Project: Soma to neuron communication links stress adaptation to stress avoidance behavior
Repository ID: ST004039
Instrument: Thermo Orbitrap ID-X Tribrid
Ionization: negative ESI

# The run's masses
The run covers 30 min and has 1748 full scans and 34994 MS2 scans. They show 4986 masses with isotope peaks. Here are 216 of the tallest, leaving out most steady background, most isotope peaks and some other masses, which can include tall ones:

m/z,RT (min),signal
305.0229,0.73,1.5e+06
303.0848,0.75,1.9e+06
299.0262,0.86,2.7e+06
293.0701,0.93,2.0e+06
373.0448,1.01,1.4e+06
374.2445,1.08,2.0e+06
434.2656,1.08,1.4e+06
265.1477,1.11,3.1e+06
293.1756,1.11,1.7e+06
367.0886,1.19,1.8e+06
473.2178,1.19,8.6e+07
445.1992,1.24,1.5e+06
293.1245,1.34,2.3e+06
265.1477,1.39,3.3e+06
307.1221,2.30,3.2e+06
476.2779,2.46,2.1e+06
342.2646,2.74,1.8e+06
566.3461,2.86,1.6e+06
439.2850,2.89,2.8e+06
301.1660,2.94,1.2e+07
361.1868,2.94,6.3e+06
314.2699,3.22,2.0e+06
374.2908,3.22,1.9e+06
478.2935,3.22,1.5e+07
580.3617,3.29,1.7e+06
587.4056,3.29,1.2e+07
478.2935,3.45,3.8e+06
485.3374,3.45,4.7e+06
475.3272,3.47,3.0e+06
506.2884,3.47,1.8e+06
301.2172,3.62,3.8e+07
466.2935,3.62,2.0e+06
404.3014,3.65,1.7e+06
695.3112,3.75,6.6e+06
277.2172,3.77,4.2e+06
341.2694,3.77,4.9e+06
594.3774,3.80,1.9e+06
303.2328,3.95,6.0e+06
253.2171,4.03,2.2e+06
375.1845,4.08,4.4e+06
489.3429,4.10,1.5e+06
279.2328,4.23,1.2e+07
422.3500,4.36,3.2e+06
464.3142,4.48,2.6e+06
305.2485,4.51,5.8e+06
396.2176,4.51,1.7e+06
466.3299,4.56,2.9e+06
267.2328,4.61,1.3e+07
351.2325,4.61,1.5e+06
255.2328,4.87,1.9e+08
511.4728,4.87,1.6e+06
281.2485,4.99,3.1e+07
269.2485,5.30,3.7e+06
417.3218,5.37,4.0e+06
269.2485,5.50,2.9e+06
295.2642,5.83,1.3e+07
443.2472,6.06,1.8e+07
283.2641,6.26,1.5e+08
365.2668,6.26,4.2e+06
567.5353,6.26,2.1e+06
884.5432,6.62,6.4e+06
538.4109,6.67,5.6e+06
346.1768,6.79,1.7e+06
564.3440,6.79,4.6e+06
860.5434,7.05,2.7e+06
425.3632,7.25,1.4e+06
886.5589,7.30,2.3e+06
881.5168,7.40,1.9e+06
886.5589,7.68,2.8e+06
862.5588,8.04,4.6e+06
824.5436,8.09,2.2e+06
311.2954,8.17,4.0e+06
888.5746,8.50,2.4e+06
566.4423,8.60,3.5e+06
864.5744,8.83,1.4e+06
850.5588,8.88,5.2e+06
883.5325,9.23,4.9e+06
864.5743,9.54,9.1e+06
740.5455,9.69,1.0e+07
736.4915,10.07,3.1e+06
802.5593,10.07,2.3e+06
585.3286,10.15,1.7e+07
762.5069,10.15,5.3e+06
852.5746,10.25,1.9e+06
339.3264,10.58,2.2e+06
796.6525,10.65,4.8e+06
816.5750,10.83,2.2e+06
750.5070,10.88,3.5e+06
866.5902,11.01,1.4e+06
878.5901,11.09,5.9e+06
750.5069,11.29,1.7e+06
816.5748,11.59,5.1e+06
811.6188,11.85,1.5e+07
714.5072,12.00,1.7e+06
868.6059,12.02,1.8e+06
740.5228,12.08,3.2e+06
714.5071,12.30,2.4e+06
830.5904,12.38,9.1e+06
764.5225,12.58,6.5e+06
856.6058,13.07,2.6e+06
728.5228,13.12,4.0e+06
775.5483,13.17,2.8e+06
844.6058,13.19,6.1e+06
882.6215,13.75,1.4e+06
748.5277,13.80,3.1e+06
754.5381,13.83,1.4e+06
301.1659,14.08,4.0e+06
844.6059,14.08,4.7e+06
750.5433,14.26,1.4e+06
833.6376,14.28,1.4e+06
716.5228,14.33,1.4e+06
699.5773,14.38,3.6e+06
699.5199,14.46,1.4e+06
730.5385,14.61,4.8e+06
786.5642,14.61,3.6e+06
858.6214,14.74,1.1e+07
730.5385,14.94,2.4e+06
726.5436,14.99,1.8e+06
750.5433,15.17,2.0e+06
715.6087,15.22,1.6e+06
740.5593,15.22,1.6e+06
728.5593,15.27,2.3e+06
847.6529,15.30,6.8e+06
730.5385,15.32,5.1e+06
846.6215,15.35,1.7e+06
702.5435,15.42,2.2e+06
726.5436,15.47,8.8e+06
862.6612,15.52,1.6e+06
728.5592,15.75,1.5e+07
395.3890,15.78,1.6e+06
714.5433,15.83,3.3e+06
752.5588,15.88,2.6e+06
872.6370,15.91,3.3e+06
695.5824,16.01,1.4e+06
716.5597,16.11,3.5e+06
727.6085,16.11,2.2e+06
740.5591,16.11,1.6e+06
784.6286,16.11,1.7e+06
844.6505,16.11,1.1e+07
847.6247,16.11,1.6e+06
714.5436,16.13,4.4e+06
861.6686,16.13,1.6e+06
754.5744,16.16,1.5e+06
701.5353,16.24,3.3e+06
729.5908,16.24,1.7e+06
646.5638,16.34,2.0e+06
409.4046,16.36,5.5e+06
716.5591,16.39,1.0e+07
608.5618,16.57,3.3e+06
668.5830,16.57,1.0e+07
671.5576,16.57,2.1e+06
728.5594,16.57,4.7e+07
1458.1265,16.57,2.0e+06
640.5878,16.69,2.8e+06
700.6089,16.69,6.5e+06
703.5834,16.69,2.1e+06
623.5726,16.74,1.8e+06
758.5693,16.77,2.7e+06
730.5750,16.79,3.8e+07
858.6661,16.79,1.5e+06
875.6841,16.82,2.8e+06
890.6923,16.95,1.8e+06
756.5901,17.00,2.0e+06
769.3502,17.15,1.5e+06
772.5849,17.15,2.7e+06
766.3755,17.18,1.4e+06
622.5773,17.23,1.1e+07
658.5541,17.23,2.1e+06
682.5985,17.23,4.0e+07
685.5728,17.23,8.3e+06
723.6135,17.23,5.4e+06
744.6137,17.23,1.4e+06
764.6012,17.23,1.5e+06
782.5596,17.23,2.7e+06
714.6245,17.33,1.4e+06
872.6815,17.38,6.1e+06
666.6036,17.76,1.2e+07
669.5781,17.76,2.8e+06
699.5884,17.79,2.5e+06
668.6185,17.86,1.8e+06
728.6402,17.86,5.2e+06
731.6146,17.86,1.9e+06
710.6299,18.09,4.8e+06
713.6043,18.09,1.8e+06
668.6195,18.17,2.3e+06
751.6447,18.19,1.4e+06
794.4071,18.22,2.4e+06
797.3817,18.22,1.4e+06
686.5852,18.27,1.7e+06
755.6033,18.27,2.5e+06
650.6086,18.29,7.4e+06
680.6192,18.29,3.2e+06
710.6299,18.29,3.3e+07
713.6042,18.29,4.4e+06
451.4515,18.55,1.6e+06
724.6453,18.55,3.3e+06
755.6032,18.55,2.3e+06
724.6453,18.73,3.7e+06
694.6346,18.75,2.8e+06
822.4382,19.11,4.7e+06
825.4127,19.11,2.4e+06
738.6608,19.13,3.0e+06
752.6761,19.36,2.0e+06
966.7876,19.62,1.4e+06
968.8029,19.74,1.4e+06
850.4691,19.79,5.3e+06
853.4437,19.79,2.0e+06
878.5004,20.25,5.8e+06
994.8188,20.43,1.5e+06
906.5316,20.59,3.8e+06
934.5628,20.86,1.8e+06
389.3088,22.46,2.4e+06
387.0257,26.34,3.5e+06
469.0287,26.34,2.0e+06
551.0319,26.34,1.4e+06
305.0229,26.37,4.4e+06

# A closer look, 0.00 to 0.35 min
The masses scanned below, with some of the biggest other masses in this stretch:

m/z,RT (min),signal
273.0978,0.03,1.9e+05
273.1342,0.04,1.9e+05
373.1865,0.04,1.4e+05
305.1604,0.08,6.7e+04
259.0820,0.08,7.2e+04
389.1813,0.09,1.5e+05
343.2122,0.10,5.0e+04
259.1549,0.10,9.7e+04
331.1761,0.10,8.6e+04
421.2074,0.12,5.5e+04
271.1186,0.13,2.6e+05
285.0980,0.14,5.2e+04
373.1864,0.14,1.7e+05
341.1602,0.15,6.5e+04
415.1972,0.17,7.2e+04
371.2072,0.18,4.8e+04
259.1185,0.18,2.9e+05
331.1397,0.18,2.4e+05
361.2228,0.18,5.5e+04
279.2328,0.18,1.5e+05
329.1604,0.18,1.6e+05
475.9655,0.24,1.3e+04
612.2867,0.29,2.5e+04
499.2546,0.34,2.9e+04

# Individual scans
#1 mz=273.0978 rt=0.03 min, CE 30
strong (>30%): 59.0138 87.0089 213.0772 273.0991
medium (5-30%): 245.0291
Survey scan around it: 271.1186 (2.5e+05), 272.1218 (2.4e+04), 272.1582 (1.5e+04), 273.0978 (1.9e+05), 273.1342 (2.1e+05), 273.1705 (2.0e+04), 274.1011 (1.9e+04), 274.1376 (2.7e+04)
The ion is C12H17O7-. Estimated probability 0.99.
Annotated peaks:
- 59.0138 C2H3O2-
- 87.0089 C3H3O3-
- 213.0772 C10H13O5- (C2H4O2 lost)
- 273.0991 C12H17O7- (precursor)

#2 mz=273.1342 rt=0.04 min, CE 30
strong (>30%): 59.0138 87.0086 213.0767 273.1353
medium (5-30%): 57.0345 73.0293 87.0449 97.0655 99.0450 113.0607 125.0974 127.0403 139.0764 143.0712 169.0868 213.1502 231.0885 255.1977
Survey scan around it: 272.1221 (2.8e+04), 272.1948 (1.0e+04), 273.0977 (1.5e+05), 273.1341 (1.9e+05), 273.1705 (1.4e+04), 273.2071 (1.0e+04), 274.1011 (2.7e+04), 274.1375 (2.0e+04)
The ion is C13H21O6-. Estimated probability 1.00.
Annotated peaks:
- 57.0345 C3H5O-
- 59.0138 C2H3O2-
- 73.0293 C3H5O2-
- 87.0086 C3H3O3-
- 87.0449 C4H7O2-
- 97.0655 C6H9O-
- 99.0450 C5H7O2-
- 113.0607 C6H9O2-
- 125.0974 C8H13O-
- 127.0403 C6H7O3-
- 139.0764 C8H11O2-
- 143.0712 C7H11O3-
- 169.0868 C9H13O3-
- 213.0767 C10H13O5- (C3H8O lost)
- 273.1353 C13H21O6- (precursor)

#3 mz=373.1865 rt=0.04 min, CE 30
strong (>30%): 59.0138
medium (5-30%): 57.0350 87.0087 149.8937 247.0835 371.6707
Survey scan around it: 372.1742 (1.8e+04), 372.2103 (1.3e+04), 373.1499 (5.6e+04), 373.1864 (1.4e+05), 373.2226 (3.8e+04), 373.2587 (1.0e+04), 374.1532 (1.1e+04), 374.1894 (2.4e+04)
The ion is C18H29O8-. Estimated probability 0.98.
Annotated peaks:
- 57.0350 C3H5O-
- 59.0138 C2H3O2-
- 87.0087 C3H3O3-

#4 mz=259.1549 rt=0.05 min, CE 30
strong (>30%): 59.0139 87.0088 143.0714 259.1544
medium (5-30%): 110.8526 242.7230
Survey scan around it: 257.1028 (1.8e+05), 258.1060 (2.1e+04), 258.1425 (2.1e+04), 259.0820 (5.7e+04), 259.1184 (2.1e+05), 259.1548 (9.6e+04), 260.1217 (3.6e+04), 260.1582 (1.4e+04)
The ion is C13H23O5-. Estimated probability 0.96.
Annotated peaks:
- 59.0139 C2H3O2-
- 87.0088 C3H3O3-
- 143.0714 C7H11O3-
- 259.1544 C13H23O5- (precursor)

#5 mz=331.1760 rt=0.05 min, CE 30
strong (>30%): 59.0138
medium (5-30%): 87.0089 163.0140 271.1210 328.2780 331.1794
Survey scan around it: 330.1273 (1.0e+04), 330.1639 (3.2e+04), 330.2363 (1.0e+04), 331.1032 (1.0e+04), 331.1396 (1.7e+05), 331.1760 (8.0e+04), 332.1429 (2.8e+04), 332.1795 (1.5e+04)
The ion is C16H27O7-. Estimated probability 0.98.
Annotated peaks:
- 59.0138 C2H3O2-
- 87.0089 C3H3O3-
- 331.1794 C16H27O7- (precursor)

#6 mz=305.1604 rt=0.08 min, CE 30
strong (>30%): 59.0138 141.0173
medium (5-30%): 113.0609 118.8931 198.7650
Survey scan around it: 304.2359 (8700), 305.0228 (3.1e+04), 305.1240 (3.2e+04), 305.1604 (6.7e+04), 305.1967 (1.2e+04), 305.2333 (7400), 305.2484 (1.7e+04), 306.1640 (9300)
The ion is C14H25O7-. Another ion of the same compound would help confirm this. Estimated probability 0.95.
Annotated peaks:
- 59.0138 C2H3O2-
- 113.0609 C6H9O2-

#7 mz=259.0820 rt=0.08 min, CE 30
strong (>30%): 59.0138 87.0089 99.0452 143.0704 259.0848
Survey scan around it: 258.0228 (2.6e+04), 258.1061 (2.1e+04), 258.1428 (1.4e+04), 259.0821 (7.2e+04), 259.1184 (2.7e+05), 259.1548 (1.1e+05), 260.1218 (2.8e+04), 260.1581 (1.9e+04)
The ion is C11H15O7-. Estimated probability 0.98.
Annotated peaks:
- 59.0138 C2H3O2-
- 87.0089 C3H3O3-
- 99.0452 C5H7O2-
- 143.0704 C7H11O3-
- 259.0848 C11H15O7- (precursor)

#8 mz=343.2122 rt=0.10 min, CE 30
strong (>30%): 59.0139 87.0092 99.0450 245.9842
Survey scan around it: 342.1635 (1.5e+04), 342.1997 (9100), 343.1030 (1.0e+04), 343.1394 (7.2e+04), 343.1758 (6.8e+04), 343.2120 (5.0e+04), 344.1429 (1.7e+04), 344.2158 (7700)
The ion is C18H31O6-. Estimated probability 1.00.
Annotated peaks:
- 59.0139 C2H3O2-
- 87.0092 C3H3O3-
- 99.0450 C5H7O2-

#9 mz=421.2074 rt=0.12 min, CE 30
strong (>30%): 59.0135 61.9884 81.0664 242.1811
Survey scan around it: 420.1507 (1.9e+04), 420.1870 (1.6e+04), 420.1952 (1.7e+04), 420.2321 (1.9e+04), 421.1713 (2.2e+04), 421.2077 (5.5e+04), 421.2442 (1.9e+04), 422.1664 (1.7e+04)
Tentative composition C19H33O10-. Some main peaks are unassigned, so the spectrum may be mixed.

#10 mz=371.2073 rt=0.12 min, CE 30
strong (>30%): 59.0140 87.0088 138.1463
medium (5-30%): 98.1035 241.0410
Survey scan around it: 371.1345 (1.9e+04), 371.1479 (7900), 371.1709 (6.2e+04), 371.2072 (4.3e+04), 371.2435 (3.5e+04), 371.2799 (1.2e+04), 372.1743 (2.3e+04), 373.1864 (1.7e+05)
Tentative composition C19H31O7-. Estimated probability 0.90. The spectrum may be mixed.
Annotated peaks:
- 59.0140 C2H3O2-
- 87.0088 C3H3O3-

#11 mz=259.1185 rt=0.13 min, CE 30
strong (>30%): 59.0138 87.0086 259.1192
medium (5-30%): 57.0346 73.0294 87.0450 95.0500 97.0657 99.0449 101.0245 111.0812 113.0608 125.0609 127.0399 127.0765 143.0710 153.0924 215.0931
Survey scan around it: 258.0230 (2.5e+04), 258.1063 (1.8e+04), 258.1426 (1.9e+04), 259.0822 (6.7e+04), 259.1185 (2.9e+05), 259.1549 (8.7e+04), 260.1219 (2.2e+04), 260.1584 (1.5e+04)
The ion is C12H19O6-. Estimated probability 1.00.
Annotated peaks:
- 57.0346 C3H5O-
- 59.0138 C2H3O2-
- 73.0294 C3H5O2-
- 87.0086 C3H3O3-
- 87.0450 C4H7O2-
- 95.0500 C6H7O-
- 97.0657 C6H9O-
- 99.0449 C5H7O2-
- 101.0245 C4H5O3-
- 111.0812 C7H11O-
- 113.0608 C6H9O2-
- 125.0609 C7H9O2-
- 127.0399 C6H7O3-
- 127.0765 C7H11O2-
- 143.0710 C7H11O3-
- 153.0924 C9H13O2-
- 215.0931 C10H15O5- (C2H4O lost)
- 259.1192 C12H19O6- (precursor)

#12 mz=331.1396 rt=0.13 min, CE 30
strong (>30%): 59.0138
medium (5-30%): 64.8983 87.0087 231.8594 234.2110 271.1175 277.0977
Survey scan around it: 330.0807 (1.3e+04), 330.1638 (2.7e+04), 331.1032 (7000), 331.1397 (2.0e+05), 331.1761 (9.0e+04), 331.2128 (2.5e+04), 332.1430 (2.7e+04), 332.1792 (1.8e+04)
The ion is C15H23O8-. Estimated probability 0.99.
Annotated peaks:
- 59.0138 C2H3O2-
- 87.0087 C3H3O3-

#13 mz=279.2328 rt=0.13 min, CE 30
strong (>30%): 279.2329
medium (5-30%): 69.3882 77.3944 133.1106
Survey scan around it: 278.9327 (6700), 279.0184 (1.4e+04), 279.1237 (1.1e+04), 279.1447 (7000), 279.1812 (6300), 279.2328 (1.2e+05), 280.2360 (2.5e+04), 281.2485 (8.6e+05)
The ion is C18H31O2-. A better scan would help confirm this.

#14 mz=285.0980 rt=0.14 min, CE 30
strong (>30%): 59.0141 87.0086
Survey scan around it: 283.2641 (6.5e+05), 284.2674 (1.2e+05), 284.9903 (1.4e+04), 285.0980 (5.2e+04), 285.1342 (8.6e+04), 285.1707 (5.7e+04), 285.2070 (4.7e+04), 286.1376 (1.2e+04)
The ion is C13H17O7-. Estimated probability 0.92.
Annotated peaks:
- 59.0141 C2H3O2-
- 87.0086 C3H3O3-

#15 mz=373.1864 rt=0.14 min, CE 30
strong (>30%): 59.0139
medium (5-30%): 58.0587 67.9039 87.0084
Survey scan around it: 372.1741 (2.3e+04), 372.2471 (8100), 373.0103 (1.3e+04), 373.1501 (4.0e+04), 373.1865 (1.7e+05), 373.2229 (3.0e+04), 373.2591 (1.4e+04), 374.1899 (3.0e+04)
The ion is C18H29O8-. Estimated probability 0.92.
Annotated peaks:
- 59.0139 C2H3O2-
- 87.0084 C3H3O3-

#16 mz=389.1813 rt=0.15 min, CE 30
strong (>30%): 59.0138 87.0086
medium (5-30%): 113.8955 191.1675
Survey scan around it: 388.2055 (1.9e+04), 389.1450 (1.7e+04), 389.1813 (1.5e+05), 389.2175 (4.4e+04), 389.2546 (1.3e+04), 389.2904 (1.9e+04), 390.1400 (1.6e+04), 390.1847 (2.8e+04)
The ion is C18H29O9-. Estimated probability 0.90.
Annotated peaks:
- 59.0138 C2H3O2-
- 87.0086 C3H3O3-

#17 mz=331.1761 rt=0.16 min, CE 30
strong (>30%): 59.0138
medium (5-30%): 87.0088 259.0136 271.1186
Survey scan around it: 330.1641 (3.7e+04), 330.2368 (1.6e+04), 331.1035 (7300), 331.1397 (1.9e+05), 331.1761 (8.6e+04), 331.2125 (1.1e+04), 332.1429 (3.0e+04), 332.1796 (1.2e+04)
The ion is C16H27O7-. Estimated probability 0.98.
Annotated peaks:
- 59.0138 C2H3O2-
- 87.0088 C3H3O3-
- 271.1186 C13H19O6- (C3H8O lost)

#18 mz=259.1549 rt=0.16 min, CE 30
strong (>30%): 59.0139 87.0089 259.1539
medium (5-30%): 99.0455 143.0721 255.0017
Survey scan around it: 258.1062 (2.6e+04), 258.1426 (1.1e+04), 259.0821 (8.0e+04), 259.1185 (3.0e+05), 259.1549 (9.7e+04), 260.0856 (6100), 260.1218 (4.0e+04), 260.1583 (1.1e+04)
The ion is C13H23O5-. Estimated probability 1.00.
Annotated peaks:
- 59.0139 C2H3O2-
- 87.0089 C3H3O3-
- 99.0455 C5H7O2-
- 143.0721 C7H11O3-
- 259.1539 C13H23O5- (precursor)

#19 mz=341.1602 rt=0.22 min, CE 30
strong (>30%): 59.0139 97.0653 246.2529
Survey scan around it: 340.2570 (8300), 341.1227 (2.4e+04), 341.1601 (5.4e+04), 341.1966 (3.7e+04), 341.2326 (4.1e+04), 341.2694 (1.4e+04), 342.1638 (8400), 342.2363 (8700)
The ion is C17H25O7-. Estimated probability 0.91.
Annotated peaks:
- 59.0139 C2H3O2-
- 97.0653 C6H9O-

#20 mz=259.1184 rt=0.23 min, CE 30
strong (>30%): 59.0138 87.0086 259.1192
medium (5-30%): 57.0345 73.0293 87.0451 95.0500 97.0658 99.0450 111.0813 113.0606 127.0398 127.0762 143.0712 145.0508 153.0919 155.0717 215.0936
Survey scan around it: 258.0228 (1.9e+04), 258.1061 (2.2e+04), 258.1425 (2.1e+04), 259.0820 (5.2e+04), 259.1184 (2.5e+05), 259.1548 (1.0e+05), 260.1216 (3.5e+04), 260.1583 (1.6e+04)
The ion is C12H19O6-. Estimated probability 1.00.
Annotated peaks:
- 57.0345 C3H5O-
- 59.0138 C2H3O2-
- 73.0293 C3H5O2-
- 87.0086 C3H3O3-
- 87.0451 C4H7O2-
- 95.0500 C6H7O-
- 97.0658 C6H9O-
- 99.0450 C5H7O2-
- 111.0813 C7H11O-
- 113.0606 C6H9O2-
- 127.0398 C6H7O3-
- 127.0762 C7H11O2-
- 143.0712 C7H11O3-
- 145.0508 C6H9O4-
- 153.0919 C9H13O2-
- 155.0717 C8H11O3-
- 259.1192 C12H19O6- (precursor)

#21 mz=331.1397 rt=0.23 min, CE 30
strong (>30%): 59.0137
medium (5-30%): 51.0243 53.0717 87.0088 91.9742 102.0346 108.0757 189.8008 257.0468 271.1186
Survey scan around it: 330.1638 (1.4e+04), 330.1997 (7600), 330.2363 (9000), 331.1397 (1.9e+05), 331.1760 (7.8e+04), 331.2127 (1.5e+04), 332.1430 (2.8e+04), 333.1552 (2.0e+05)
The ion is C15H23O8-. Estimated probability 0.99.
Annotated peaks:
- 51.0243 C4H3-
- 59.0137 C2H3O2-
- 87.0088 C3H3O3-
- 271.1186 C13H19O6- (C2H4O2 lost)

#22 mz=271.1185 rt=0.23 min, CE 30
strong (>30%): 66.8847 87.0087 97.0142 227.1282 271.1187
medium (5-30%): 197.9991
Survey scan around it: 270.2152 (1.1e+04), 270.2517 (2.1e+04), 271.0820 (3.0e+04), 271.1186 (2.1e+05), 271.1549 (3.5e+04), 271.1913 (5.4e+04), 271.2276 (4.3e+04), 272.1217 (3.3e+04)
Tentative composition C13H19O6-. A better scan would help confirm this. Estimated probability 0.69.
Annotated peaks:
- 87.0087 C3H3O3-
- 227.1282 C12H19O4- (CO2 lost)
- 271.1187 C13H19O6- (precursor)

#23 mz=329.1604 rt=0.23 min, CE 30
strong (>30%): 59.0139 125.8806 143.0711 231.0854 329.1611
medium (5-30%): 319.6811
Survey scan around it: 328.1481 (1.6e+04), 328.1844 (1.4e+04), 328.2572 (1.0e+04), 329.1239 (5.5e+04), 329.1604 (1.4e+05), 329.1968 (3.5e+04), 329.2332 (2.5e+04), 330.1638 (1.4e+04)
Tentative composition C16H25O7-. A better scan would help confirm this. Estimated probability 0.85.
Annotated peaks:
- 59.0139 C2H3O2-
- 143.0711 C7H11O3-
- 329.1611 C16H25O7- (precursor)

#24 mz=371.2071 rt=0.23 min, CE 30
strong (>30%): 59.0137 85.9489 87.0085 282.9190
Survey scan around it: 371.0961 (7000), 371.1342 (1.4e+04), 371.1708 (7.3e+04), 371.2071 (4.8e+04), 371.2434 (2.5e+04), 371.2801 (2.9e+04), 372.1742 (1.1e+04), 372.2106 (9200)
Tentative composition C19H31O7-. Estimated probability 0.78. The spectrum may be mixed.
Annotated peaks:
- 59.0137 C2H3O2-
- 87.0085 C3H3O3-

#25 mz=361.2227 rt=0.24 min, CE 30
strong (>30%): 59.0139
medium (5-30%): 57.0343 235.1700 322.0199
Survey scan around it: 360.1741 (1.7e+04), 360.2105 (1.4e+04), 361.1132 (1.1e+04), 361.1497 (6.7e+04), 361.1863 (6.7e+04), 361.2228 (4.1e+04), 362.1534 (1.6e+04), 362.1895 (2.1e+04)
The ion is C18H33O7-. Estimated probability 0.96.
Annotated peaks:
- 57.0343 C3H5O-
- 59.0139 C2H3O2-
- 235.1700 C15H23O2-

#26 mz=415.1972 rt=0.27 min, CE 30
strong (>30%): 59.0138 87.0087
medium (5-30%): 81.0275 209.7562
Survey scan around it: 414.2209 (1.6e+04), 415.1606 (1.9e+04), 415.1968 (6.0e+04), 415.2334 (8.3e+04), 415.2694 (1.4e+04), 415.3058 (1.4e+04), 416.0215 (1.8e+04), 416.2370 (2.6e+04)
The ion is C20H31O9-. A better scan would help confirm this. Estimated probability 0.98. The spectrum may be mixed.
Annotated peaks:
- 59.0138 C2H3O2-
- 87.0087 C3H3O3-

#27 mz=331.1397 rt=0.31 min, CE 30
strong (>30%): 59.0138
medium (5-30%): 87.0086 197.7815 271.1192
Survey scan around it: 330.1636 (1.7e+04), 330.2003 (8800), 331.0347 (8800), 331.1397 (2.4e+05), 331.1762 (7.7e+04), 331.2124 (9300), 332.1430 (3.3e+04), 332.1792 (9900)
The ion is C15H23O8-. Estimated probability 0.99.
Annotated peaks:
- 59.0138 C2H3O2-
- 87.0086 C3H3O3-
- 271.1192 C13H19O6- (C2H4O2 lost)

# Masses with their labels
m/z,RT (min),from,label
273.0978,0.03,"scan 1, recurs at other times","C12H17O7- (perhaps background, or a peak's tail)"
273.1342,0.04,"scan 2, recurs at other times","C13H21O6- (perhaps background, or a peak's tail)"
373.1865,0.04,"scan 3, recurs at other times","C18H29O8- (perhaps background, or a peak's tail)"
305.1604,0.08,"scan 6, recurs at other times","probably C14H25O7- (perhaps background, or a peak's tail)"
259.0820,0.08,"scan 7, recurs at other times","C11H15O7- (perhaps background, or a peak's tail)"
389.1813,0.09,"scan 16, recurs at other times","C18H29O9- (perhaps background, or a peak's tail)"
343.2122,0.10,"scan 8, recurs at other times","C18H31O6- (perhaps background, or a peak's tail)"
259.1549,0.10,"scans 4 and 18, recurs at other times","C13H23O5- (perhaps background, or a peak's tail)"
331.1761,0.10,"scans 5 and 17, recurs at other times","C16H27O7- (perhaps background, or a peak's tail)"
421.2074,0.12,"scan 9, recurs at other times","tentatively C19H33O10- (the spectrum may be mixed) (perhaps background, or a peak's tail)"
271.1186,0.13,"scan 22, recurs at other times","tentatively C13H19O6- (perhaps background, or a peak's tail)"
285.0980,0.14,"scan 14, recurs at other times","C13H17O7- (perhaps background, or a peak's tail)"
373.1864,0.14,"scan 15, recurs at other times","C18H29O8- (perhaps background, or a peak's tail)"
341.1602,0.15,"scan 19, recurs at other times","C17H25O7- (perhaps background, or a peak's tail)"
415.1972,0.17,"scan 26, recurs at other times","probably C20H31O9- (the spectrum may be mixed) (perhaps background, or a peak's tail)"
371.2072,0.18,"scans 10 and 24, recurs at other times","tentatively C19H31O7- (the spectrum may be mixed) (perhaps background, or a peak's tail)"
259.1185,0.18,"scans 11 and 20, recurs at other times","C12H19O6- (perhaps background, or a peak's tail)"
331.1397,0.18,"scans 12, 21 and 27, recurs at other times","C15H23O8- (perhaps background, or a peak's tail)"
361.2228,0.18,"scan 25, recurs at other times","C18H33O7- (perhaps background, or a peak's tail)"
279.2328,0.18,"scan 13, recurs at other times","probably C18H31O2- (perhaps background, or a peak's tail)"
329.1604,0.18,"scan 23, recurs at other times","tentatively C16H25O7- (perhaps background, or a peak's tail)"
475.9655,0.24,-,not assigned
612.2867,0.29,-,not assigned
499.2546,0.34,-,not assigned